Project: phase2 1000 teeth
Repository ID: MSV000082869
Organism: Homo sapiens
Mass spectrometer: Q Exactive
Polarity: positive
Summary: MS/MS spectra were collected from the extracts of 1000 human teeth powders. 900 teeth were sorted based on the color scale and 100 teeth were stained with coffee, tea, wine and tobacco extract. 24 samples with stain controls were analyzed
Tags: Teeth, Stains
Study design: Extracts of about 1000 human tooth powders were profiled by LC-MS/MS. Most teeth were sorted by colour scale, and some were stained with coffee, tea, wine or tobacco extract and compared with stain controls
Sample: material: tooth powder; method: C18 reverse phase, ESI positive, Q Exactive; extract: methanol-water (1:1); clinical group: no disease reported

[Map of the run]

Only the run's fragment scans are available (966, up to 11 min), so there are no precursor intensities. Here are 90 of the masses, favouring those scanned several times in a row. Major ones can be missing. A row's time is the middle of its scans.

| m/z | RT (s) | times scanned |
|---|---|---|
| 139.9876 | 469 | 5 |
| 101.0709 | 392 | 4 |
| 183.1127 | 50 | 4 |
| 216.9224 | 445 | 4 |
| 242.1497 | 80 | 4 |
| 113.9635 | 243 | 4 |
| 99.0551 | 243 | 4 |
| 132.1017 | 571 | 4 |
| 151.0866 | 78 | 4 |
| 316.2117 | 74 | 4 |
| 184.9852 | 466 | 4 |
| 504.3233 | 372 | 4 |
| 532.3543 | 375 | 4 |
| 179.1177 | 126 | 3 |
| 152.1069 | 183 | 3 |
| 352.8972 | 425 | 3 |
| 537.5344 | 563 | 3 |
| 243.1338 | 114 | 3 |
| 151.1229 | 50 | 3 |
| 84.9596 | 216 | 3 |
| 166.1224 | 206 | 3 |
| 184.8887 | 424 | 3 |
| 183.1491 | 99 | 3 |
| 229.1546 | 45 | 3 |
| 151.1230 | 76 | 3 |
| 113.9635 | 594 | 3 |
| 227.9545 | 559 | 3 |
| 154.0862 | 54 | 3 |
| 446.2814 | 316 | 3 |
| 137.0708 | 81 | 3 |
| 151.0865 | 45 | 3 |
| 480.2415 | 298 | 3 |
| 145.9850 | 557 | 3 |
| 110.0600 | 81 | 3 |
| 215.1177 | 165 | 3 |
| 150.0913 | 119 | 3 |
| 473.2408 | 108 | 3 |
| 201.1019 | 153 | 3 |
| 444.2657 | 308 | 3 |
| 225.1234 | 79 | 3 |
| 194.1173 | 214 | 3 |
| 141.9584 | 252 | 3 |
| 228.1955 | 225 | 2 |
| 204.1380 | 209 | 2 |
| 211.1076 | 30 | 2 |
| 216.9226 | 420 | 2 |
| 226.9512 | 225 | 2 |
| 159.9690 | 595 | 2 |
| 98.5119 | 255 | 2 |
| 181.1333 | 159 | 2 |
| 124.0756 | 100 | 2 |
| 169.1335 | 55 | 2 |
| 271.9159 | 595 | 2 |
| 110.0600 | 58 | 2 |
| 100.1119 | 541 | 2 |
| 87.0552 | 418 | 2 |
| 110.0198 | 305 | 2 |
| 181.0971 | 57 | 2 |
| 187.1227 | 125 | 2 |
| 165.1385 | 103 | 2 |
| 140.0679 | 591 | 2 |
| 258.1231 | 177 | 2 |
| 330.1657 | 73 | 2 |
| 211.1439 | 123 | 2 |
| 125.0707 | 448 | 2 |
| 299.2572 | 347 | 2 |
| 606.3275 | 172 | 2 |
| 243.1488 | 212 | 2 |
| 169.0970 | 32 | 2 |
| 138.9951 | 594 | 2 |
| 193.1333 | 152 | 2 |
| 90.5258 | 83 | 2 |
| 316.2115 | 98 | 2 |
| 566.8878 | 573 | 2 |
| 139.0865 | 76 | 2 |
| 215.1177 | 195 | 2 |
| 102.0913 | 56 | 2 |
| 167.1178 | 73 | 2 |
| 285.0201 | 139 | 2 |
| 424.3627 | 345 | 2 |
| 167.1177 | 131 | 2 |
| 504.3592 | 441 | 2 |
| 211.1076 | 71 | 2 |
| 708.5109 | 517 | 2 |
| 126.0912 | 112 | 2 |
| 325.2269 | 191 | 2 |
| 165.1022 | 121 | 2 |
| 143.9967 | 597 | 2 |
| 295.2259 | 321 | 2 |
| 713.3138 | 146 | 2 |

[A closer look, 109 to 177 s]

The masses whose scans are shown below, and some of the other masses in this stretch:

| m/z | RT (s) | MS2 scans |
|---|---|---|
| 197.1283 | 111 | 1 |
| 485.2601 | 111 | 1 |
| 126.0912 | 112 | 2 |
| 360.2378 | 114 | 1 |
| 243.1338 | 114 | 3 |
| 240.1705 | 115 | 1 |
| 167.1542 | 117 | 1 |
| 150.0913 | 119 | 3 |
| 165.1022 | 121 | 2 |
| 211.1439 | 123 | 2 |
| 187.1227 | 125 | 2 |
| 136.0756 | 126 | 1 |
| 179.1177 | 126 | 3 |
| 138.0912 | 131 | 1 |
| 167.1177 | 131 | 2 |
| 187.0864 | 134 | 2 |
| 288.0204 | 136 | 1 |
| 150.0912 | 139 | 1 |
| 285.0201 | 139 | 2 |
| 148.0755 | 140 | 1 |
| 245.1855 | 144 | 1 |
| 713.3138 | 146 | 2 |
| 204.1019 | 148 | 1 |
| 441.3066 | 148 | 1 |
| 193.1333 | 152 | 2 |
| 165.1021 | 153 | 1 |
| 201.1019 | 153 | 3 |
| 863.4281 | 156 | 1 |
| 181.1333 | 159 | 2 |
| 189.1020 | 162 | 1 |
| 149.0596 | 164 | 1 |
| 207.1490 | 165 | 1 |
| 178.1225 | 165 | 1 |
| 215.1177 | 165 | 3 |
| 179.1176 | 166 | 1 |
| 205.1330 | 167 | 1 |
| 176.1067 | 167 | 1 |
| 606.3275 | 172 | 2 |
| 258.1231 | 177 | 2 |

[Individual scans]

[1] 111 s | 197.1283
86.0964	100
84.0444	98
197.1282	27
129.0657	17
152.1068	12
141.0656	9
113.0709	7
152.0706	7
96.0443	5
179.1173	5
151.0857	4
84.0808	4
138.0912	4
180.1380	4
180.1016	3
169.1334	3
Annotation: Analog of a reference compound (C=CC=CC(=O)NCCCCCN); mass difference +13.9793, +O -H2. (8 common, 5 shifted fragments) So [M+H]+ of C10H16N2O2. Reads as CH2 oxidized to a carbonyl. The formula is firmer than the structure.
Assigned peaks: 197.1282 = precursor; 180.1016 = C10H14NO2+ loss of NH3; 179.1173 = C10H15N2O+ loss of H2O; 169.1334 = C9H17N2O+ loss of CO; 152.1068 = C9H14NO+ loss of CH3NO; 152.0706 = C8H10NO2+ loss of C2H7N; 151.0857 = C8H11N2O+ loss of C2H6O; 141.0656 = C6H9N2O2+ loss of C4H8; 138.0912 = C8H12NO+ loss of C2H5NO; 113.0709 = C5H9N2O+ loss of C5H8O; 96.0443 = C5H6NO+ loss of C5H11NO; 86.0964 = C5H12N+ loss of C5H5NO2; 84.0808 = C5H10N+ loss of C5H7NO2; 84.0444 = C4H6NO+ loss of C6H11NO

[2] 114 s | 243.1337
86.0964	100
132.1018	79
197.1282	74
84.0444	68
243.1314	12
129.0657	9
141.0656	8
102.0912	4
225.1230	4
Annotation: Composition C11H19N2O4+; not identified further. Likely class: Carboxylic acids and derivatives.
Assigned peaks: 243.1314 = precursor; 197.1282 = C10H17N2O2+ loss of CH2O2; 141.0656 = C6H9N2O2+ loss of C5H10O2; 132.1018 = C6H14NO2+ loss of C5H5NO2; 129.0657 = C5H9N2O2+ loss of C6H10O2; 86.0964 = C5H12N+ loss of C6H7NO4; 84.0444 = C4H6NO+ loss of C7H13NO3

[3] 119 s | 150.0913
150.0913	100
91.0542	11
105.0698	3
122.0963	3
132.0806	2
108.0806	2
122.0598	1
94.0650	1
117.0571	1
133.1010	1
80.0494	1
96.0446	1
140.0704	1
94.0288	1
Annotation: Composition C9H12NO+; not identified further. Likely class: Benzene and substituted derivatives.
Assigned peaks: 150.0913 = precursor; 132.0806 = C9H10N+ loss of H2O; 122.0963 = C8H12N+ loss of CO; 122.0598 = C7H8NO+ loss of C2H4; 108.0806 = C7H10N+ loss of C2H2O; 105.0698 = C8H9+ loss of CH3NO; 96.0446 = C5H6NO+ loss of C4H6; 94.0650 = C6H8N+ loss of C3H4O; 94.0288 = C5H4NO+ loss of C4H8; 91.0542 = C7H7+ loss of C2H5NO; 80.0494 = C5H6N+ loss of C4H6O

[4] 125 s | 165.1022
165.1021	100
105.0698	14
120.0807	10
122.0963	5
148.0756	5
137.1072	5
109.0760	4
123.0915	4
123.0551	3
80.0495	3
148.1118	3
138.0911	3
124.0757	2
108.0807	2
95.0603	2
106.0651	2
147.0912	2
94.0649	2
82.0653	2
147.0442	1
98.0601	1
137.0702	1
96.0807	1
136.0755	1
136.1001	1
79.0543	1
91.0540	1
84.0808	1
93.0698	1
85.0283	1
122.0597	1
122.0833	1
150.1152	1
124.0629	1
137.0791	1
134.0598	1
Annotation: Composition C9H13N2O+; not identified further.
Assigned peaks: 165.1021 = precursor; 148.0756 = C9H10NO+ loss of NH3; 147.0912 = C9H11N2+ loss of H2O; 138.0911 = C8H12NO+ loss of HCN; 137.1072 = C8H13N2+ loss of CO; 137.0702 = C7H9N2O+ loss of C2H4; 136.0755 = C8H10NO+ loss of CH3N; 134.0598 = C8H8NO+ loss of CH5N; 124.0757 = C7H10NO+ loss of C2H3N; 123.0915 = C7H11N2+ loss of C2H2O; 123.0551 = C6H7N2O+ loss of C3H6; 122.0963 = C8H12N+ loss of HNCO; 122.0597 = C7H8NO+ loss of C2H5N; 120.0807 = C8H10N+ loss of CH3NO; 109.0760 = C6H9N2+ loss of C3H4O; 108.0807 = C7H10N+ loss of C2H3NO; 106.0651 = C7H8N+ loss of C2H5NO; 105.0698 = C8H9+ loss of CH4N2O; 98.0601 = C5H8NO+ loss of C4H5N; 96.0807 = C6H10N+ loss of C3H3NO; 95.0603 = C5H7N2+ loss of C4H6O; 94.0649 = C6H8N+ loss of C3H5NO; 93.0698 = C7H9+ loss of C2H4N2O; 91.0540 = C7H7+ loss of C2H6N2O; 84.0808 = C5H10N+ loss of C4H3NO; 82.0653 = C5H8N+ loss of C4H5NO; 80.0495 = C5H6N+ loss of C4H7NO; 79.0543 = C6H7+ loss of C3H6N2O

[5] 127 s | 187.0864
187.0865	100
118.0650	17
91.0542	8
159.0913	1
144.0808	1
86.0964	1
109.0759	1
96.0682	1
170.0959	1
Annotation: C11H11N2O+; most likely C11H10N2O as [M+H]+. No structure assigned.
Chance of each structure for C11H10N2O [M+H]+: 4-benzylidene-2-methyl-1H-imidazol-5-one, CC1=NC(=Cc2ccccc2)C(=O)N1, p=42%; 2-methyl-3H-cycloocta[d]pyrimidin-4-one, Cc1nc2c(c(=O)[nH]1)C=CC=CC=C2, p=4%; none of these, p=54%
Assigned peaks: 187.0865 = precursor; 159.0913 = C10H11N2+ loss of CO; 144.0808 = C10H10N+ loss of HNCO; 118.0650 = C8H8N+ loss of C3H3NO; 91.0542 = C7H7+ loss of C4H4N2O

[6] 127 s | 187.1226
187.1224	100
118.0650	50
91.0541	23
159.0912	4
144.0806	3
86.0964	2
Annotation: C12H15N2+; most likely C12H14N2 as [M+H]+. No structure assigned.
Chance of each structure for C12H14N2 [M+H]+: C=C(C)N=CC1Cc2ccccc2N1, p=15%; N-but-3-yn-2-yl-6,7-dihydro-5H-cyclopenta[b]pyridin-7-amine, C#CC(C)NC1CCc2cccnc21, p=3%; none of these, p=82%
Assigned peaks: 187.1224 = precursor; 159.0912 = C10H11N2+ loss of C2H4; 144.0806 = C10H10N+ loss of C2H5N; 118.0650 = C8H8N+ loss of C4H7N; 91.0541 = C7H7+ loss of C5H8N2

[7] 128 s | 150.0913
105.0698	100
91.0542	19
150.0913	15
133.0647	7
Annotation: Composition C9H12NO+; not identified further. Likely class: Benzene and substituted derivatives.
Assigned peaks: 150.0913 = precursor; 133.0647 = C9H9O+ loss of NH3; 105.0698 = C8H9+ loss of CH3NO; 91.0542 = C7H7+ loss of C2H5NO

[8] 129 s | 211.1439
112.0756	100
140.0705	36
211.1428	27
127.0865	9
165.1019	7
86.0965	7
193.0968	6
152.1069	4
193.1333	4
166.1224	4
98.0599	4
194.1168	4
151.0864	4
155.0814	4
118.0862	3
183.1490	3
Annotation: C11H19N2O2+; most likely C11H18N2O2 as [M+H]+. No structure assigned.
Chance of each structure for C11H18N2O2 [M+H]+: Cyclo(proline-leucine), CC(C)CC1NC(=O)C2CCCN2C1=O, p=14%; 3-methyl-N-(2-oxoazepan-3-yl)but-2-enamide, CC(C)=CC(=O)NC1CCCCNC1=O, p=4%; none of these, p=82%
Assigned peaks: 211.1428 = precursor; 165.1019 = C9H13N2O+ loss of C2H6O; 152.1069 = C9H14NO+ loss of C2H5NO; 140.0705 = C7H10NO2+ loss of C4H9N; 127.0865 = C6H11N2O+ loss of C5H8O; 112.0756 = C6H10NO+ loss of C5H9NO; 86.0965 = C5H12N+ loss of C6H7NO2

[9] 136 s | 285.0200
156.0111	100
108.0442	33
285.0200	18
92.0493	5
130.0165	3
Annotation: [M+H]+ of Sulfachloropyridazine (C10H9ClN4O2S); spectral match. Nc1ccc(S(=O)(=O)Nc2ccc(Cl)nn2)cc1 Isomers are not excluded. (Benzenoids / Benzene and substituted derivatives).
Assigned peaks: 285.0200 = precursor; 156.0111 = C6H6NO2S+ (*S(=O)(=O)c1ccc(N)cc1); 130.0165 = C4H5ClN3+ (*Nc1ccc(Cl)nn1); 108.0442 = C6H6NO+ loss of C4H4ClN3OS; 92.0493 = C6H6N+ (*c1ccc(N)cc1)

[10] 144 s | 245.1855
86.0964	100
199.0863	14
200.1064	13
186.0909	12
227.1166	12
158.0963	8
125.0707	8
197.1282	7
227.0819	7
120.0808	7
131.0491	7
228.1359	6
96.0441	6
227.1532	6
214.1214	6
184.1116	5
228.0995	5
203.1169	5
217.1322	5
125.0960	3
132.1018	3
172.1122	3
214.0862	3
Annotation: C12H25N2O3+; most likely C12H24N2O3 as [M+H]+. No structure assigned. Likely class: Carboxylic acids and derivatives. A better scan would help confirm this.
Assigned peaks: 197.1282 = C10H17N2O2+; 131.0491 = C9H7O+; 125.0707 = C6H9N2O+; 120.0808 = C8H10N+; 96.0441 = C5H6NO+; 86.0964 = C5H12N+ loss of C7H13NO3

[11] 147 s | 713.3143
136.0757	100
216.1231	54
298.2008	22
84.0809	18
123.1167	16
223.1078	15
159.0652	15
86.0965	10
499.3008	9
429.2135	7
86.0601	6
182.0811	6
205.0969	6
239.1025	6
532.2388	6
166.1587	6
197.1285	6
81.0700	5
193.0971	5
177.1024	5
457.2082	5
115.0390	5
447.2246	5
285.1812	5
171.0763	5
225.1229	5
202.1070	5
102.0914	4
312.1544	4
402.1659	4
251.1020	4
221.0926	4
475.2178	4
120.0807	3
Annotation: C34H45N6O11+; most likely C34H44N6O11 as [M+H]+. No structure assigned. Likely class: Polypeptides.
Chance of each structure for C34H44N6O11 [M+H]+: CC(C)CC(NC(=O)C1CCC(=O)N1)C(=O)NC(CO)C(=O)NC(Cc1ccc(O)cc1)C(=O)NCC(=O)NC(Cc1ccc(O)cc1)C(=O)O (in silico), p=14%; CCC(C)C(NC(=O)C1CCC(=O)N1)C(=O)NC(CO)C(=O)NC(Cc1ccc(O)cc1)C(=O)NCC(=O)NC(Cc1ccc(O)cc1)C(=O)O (in silico), p=4%; none of these, p=82%
Assigned peaks: 532.2388 = C25H34N5O8+ loss of C9H11NO3; 447.2246 = C22H31N4O6+; 402.1659 = C20H24N3O6+; 312.1544 = C14H22N3O5+; 298.2008 = C16H28NO4+; 239.1025 = C11H15N2O4+; 225.1229 = C11H17N2O3+; 223.1078 = C11H15N2O3+; 216.1231 = C10H18NO4+; 205.0969 = C11H13N2O2+; 202.1070 = C9H16NO4+; 197.1285 = C10H17N2O2+; 193.0971 = C10H13N2O2+; 182.0811 = C9H12NO3+; 177.1024 = C10H13N2O+; 171.0763 = C7H11N2O3+; 166.1587 = C11H20N+; 159.0652 = C7H11O4+; 136.0757 = C8H10NO+; 123.1167 = C9H15+; 115.0390 = C5H7O3+; 102.0914 = C5H12NO+; 86.0965 = C5H12N+; 86.0601 = C4H8NO+; 84.0809 = C5H10N+; 81.0700 = C6H9+

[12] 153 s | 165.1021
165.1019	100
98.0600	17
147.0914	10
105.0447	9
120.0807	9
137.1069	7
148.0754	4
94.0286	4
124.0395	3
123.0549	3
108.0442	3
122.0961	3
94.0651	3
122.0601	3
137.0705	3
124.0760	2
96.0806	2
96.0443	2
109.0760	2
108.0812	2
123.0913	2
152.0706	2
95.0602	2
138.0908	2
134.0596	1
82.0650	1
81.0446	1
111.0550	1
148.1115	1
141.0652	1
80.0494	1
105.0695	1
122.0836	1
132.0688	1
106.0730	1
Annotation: Composition C9H13N2O+; not identified further.
Assigned peaks: 165.1019 = precursor; 148.0754 = C9H10NO+ loss of NH3; 147.0914 = C9H11N2+ loss of H2O; 138.0908 = C8H12NO+ loss of HCN; 137.1069 = C8H13N2+ loss of CO; 137.0705 = C7H9N2O+ loss of C2H4; 134.0596 = C8H8NO+ loss of CH5N; 124.0760 = C7H10NO+ loss of C2H3N; 123.0913 = C7H11N2+ loss of C2H2O; 123.0549 = C6H7N2O+ loss of C3H6; 122.0961 = C8H12N+ loss of HNCO; 122.0601 = C7H8NO+ loss of C2H5N; 120.0807 = C8H10N+ loss of CH3NO; 111.0550 = C5H7N2O+ loss of C4H6; 109.0760 = C6H9N2+ loss of C3H4O; 108.0812 = C7H10N+ loss of C2H3NO; 108.0442 = C6H6NO+ loss of C3H7N; 105.0695 = C8H9+ loss of CH4N2O; 105.0447 = C6H5N2+ loss of C3H8O; 98.0600 = C5H8NO+ loss of C4H5N; 96.0806 = C6H10N+ loss of C3H3NO; 96.0443 = C5H6NO+ loss of C4H7N; 95.0602 = C5H7N2+ loss of C4H6O; 94.0651 = C6H8N+ loss of C3H5NO; 94.0286 = C5H4NO+ loss of C4H9N; 82.0650 = C5H8N+ loss of C4H5NO; 81.0446 = C4H5N2+ loss of C5H8O; 80.0494 = C5H6N+ loss of C4H7NO

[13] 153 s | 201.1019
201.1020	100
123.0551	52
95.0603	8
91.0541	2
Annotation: C12H13N2O+; most likely C12H12N2O as [M+H]+. No structure assigned.
Chance of each structure for C12H12N2O [M+H]+: 3-benzyl-5-methyl-1H-pyrazin-2-one, Cc1c[nH]c(=O)c(Cc2ccccc2)n1, p=19%; Cc1cnc(Cc2ccccc2)c(=O)[nH]1 (in silico), p=4%; none of these, p=77%
Assigned peaks: 201.1020 = precursor; 123.0551 = C6H7N2O+ loss of C6H6; 95.0603 = C5H7N2+ loss of C7H6O

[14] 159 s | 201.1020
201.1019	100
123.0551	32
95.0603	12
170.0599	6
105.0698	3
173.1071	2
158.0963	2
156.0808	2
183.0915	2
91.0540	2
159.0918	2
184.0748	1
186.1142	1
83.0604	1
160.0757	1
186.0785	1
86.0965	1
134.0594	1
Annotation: Composition C12H13N2O+; not identified further.
Assigned peaks: 201.1019 = precursor; 184.0748 = C12H10NO+ loss of NH3; 183.0915 = C12H11N2+ loss of H2O; 173.1071 = C11H13N2+ loss of CO; 170.0599 = C11H8NO+ loss of CH5N; 160.0757 = C10H10NO+ loss of C2H3N; 159.0918 = C10H11N2+ loss of C2H2O; 158.0963 = C11H12N+ loss of HNCO; 156.0808 = C11H10N+ loss of CH3NO; 123.0551 = C6H7N2O+ loss of C6H6; 105.0698 = C8H9+ loss of C4H4N2O; 95.0603 = C5H7N2+ loss of C7H6O; 91.0540 = C7H7+ loss of C5H6N2O; 83.0604 = C4H7N2+ loss of C8H6O

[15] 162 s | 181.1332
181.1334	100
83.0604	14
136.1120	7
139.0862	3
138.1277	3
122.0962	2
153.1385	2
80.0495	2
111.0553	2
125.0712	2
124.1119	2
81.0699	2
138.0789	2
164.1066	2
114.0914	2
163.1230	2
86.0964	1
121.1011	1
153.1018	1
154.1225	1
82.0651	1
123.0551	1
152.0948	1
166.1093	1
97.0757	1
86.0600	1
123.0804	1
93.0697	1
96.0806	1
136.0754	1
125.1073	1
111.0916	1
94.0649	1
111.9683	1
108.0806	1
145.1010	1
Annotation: C10H17N2O+; most likely C10H16N2O as [M+H]+. No structure assigned.
Assigned peaks: 181.1334 = precursor; 164.1066 = C10H14NO+ loss of NH3; 163.1230 = C10H15N2+ loss of H2O; 154.1225 = C9H16NO+ loss of HCN; 153.1385 = C9H17N2+ loss of CO; 153.1018 = C8H13N2O+ loss of C2H4; 139.0862 = C7H11N2O+ loss of C3H6; 138.1277 = C9H16N+ loss of HNCO; 138.0789 = C7H10N2O+•; 136.1120 = C9H14N+ loss of CH3NO; 136.0754 = C8H10NO+ loss of C2H7N; 125.1073 = C7H13N2+ loss of C3H4O; 125.0712 = C6H9N2O+ loss of C4H8; 124.1119 = C8H14N+ loss of C2H3NO; 123.0804 = C8H11O+ loss of C2H6N2; 123.0551 = C6H7N2O+ loss of C4H10; 122.0962 = C8H12N+ loss of C2H5NO; 121.1011 = C9H13+ loss of CH4N2O; 114.0914 = C6H12NO+ loss of C4H5N; 111.0916 = C6H11N2+ loss of C4H6O; 111.0553 = C5H7N2O+ loss of C5H10; 108.0806 = C7H10N+ loss of C3H7NO; 97.0757 = C5H9N2+ loss of C5H8O; 96.0806 = C6H10N+ loss of C4H7NO; 94.0649 = C6H8N+ loss of C4H9NO; 93.0697 = C7H9+ loss of C3H8N2O; 86.0964 = C5H12N+ loss of C5H5NO; 86.0600 = C4H8NO+ loss of C6H9N; 83.0604 = C4H7N2+ loss of C6H10O; 82.0651 = C5H8N+ loss of C5H9NO; 81.0699 = C6H9+ loss of C4H8N2O; 80.0495 = C5H6N+ loss of C5H11NO

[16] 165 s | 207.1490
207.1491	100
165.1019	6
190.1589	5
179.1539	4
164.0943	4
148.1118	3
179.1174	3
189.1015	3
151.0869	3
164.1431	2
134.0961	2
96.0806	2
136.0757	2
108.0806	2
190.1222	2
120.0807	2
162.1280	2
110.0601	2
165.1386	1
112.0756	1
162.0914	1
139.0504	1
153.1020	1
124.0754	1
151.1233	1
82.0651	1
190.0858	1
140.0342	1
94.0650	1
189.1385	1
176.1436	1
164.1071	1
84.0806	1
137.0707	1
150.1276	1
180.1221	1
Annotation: C12H19N2O+; most likely C12H18N2O as [M+H]+. No structure assigned.
Assigned peaks: 207.1491 = precursor; 190.1222 = C12H16NO+ loss of NH3; 189.1385 = C12H17N2+ loss of H2O; 179.1539 = C11H19N2+ loss of CO; 179.1174 = C10H15N2O+ loss of C2H4; 165.1386 = C10H17N2+ loss of C2H2O; 165.1019 = C9H13N2O+ loss of C3H6; 164.1431 = C11H18N+ loss of HNCO; 164.1071 = C10H14NO+ loss of C2H5N; 164.0943 = C9H12N2O+•; 162.1280 = C11H16N+ loss of CH3NO; 162.0914 = C10H12NO+ loss of C2H7N; 153.1020 = C8H13N2O+ loss of C4H6; 151.1233 = C9H15N2+ loss of C3H4O; 151.0869 = C8H11N2O+ loss of C4H8; 150.1276 = C10H16N+ loss of C2H3NO; 148.1118 = C10H14N+ loss of C2H5NO; 137.0707 = C7H9N2O+ loss of C5H10; 136.0757 = C8H10NO+ loss of C4H9N; 134.0961 = C9H12N+ loss of C3H7NO; 124.0754 = C7H10NO+ loss of C5H9N; 120.0807 = C8H10N+ loss of C4H9NO; 112.0756 = C6H10NO+ loss of C6H9N; 110.0601 = C6H8NO+ loss of C6H11N; 108.0806 = C7H10N+ loss of C5H9NO; 96.0806 = C6H10N+ loss of C6H9NO; 94.0650 = C6H8N+ loss of C6H11NO; 84.0806 = C5H10N+ loss of C7H9NO; 82.0651 = C5H8N+ loss of C7H11NO

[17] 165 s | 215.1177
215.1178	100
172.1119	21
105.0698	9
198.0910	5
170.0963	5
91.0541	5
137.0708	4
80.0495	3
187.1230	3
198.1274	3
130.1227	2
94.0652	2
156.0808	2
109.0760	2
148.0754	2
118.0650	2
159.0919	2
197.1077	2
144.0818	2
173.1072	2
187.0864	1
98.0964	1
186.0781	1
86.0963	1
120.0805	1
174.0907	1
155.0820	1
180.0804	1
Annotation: Composition C13H15N2O+; not identified further.
Assigned peaks: 215.1178 = precursor; 198.0910 = C13H12NO+ loss of NH3; 197.1077 = C13H13N2+ loss of H2O; 187.1230 = C12H15N2+ loss of CO; 187.0864 = C11H11N2O+ loss of C2H4; 180.0804 = C13H10N+ loss of H2O + NH3; 174.0907 = C11H12NO+ loss of C2H3N; 173.1072 = C11H13N2+ loss of C2H2O; 172.1119 = C12H14N+ loss of HNCO; 170.0963 = C12H12N+ loss of CH3NO; 159.0919 = C10H11N2+ loss of C3H4O; 156.0808 = C11H10N+ loss of C2H5NO; 148.0754 = C9H10NO+ loss of C4H5N; 137.0708 = C7H9N2O+ loss of C6H6; 120.0805 = C8H10N+ loss of C5H5NO; 118.0650 = C8H8N+ loss of C5H7NO; 109.0760 = C6H9N2+ loss of C7H6O; 105.0698 = C8H9+ loss of C5H6N2O; 94.0652 = C6H8N+ loss of C7H7NO; 91.0541 = C7H7+ loss of C6H8N2O; 80.0495 = C5H6N+ loss of C8H9NO

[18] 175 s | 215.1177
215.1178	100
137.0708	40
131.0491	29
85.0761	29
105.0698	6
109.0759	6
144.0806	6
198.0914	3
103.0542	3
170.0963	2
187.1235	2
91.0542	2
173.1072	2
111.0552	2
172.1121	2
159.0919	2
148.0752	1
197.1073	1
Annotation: C13H15N2O+; most likely C13H14N2O as [M+H]+. No structure assigned.
Assigned peaks: 215.1178 = precursor; 198.0914 = C13H12NO+ loss of NH3; 187.1235 = C12H15N2+ loss of CO; 173.1072 = C11H13N2+ loss of C2H2O; 172.1121 = C12H14N+ loss of HNCO; 170.0963 = C12H12N+ loss of CH3NO; 159.0919 = C10H11N2+ loss of C3H4O; 144.0806 = C10H10N+ loss of C3H5NO; 137.0708 = C7H9N2O+ loss of C6H6; 131.0491 = C9H7O+ loss of C4H8N2; 111.0552 = C5H7N2O+ loss of C8H8; 109.0759 = C6H9N2+ loss of C7H6O; 105.0698 = C8H9+ loss of C5H6N2O; 103.0542 = C8H7+ loss of C5H8N2O; 91.0542 = C7H7+ loss of C6H8N2O; 85.0761 = C4H9N2+ loss of C9H6O

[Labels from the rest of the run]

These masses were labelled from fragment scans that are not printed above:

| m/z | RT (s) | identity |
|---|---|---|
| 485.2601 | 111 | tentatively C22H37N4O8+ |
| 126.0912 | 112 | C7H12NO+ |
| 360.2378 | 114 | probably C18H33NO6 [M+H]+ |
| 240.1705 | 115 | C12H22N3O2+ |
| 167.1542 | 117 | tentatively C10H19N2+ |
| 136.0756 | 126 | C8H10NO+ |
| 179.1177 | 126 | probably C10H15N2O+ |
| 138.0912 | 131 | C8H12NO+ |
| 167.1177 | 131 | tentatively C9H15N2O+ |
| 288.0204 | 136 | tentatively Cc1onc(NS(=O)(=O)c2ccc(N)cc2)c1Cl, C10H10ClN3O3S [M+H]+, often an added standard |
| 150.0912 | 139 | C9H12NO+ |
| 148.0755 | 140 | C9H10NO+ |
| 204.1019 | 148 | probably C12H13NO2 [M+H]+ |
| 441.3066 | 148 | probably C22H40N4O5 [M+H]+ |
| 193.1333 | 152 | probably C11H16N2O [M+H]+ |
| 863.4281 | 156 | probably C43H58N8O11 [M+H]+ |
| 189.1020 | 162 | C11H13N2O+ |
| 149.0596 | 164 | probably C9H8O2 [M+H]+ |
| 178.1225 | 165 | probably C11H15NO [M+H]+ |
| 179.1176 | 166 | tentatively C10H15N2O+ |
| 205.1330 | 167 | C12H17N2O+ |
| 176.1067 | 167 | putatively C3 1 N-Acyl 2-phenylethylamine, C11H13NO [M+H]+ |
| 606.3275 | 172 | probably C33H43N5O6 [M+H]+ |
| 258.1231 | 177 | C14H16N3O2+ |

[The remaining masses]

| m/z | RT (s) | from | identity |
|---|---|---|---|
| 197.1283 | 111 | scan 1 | probably C10H16N2O2 [M+H]+ |
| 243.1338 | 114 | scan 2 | C11H19N2O4+ |
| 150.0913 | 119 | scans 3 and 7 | C9H12NO+ |
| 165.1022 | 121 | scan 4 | C9H13N2O+ |
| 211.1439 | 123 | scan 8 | probably C11H18N2O2 [M+H]+ |
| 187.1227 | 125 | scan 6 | probably C12H14N2 [M+H]+ |
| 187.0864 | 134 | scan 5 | probably C11H10N2O [M+H]+ |
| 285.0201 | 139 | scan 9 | putatively Sulfachloropyridazine, C10H9ClN4O2S [M+H]+, often an added standard |
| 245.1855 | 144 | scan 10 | probably C12H24N2O3 [M+H]+ |
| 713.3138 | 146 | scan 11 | probably C34H44N6O11 [M+H]+ |
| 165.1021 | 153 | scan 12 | C9H13N2O+ |
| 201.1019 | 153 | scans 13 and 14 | probably C12H12N2O [M+H]+ |
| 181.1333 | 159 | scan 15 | probably C10H16N2O [M+H]+ |
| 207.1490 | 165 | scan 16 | probably C12H18N2O [M+H]+ |
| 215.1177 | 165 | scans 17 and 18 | probably C13H14N2O [M+H]+ |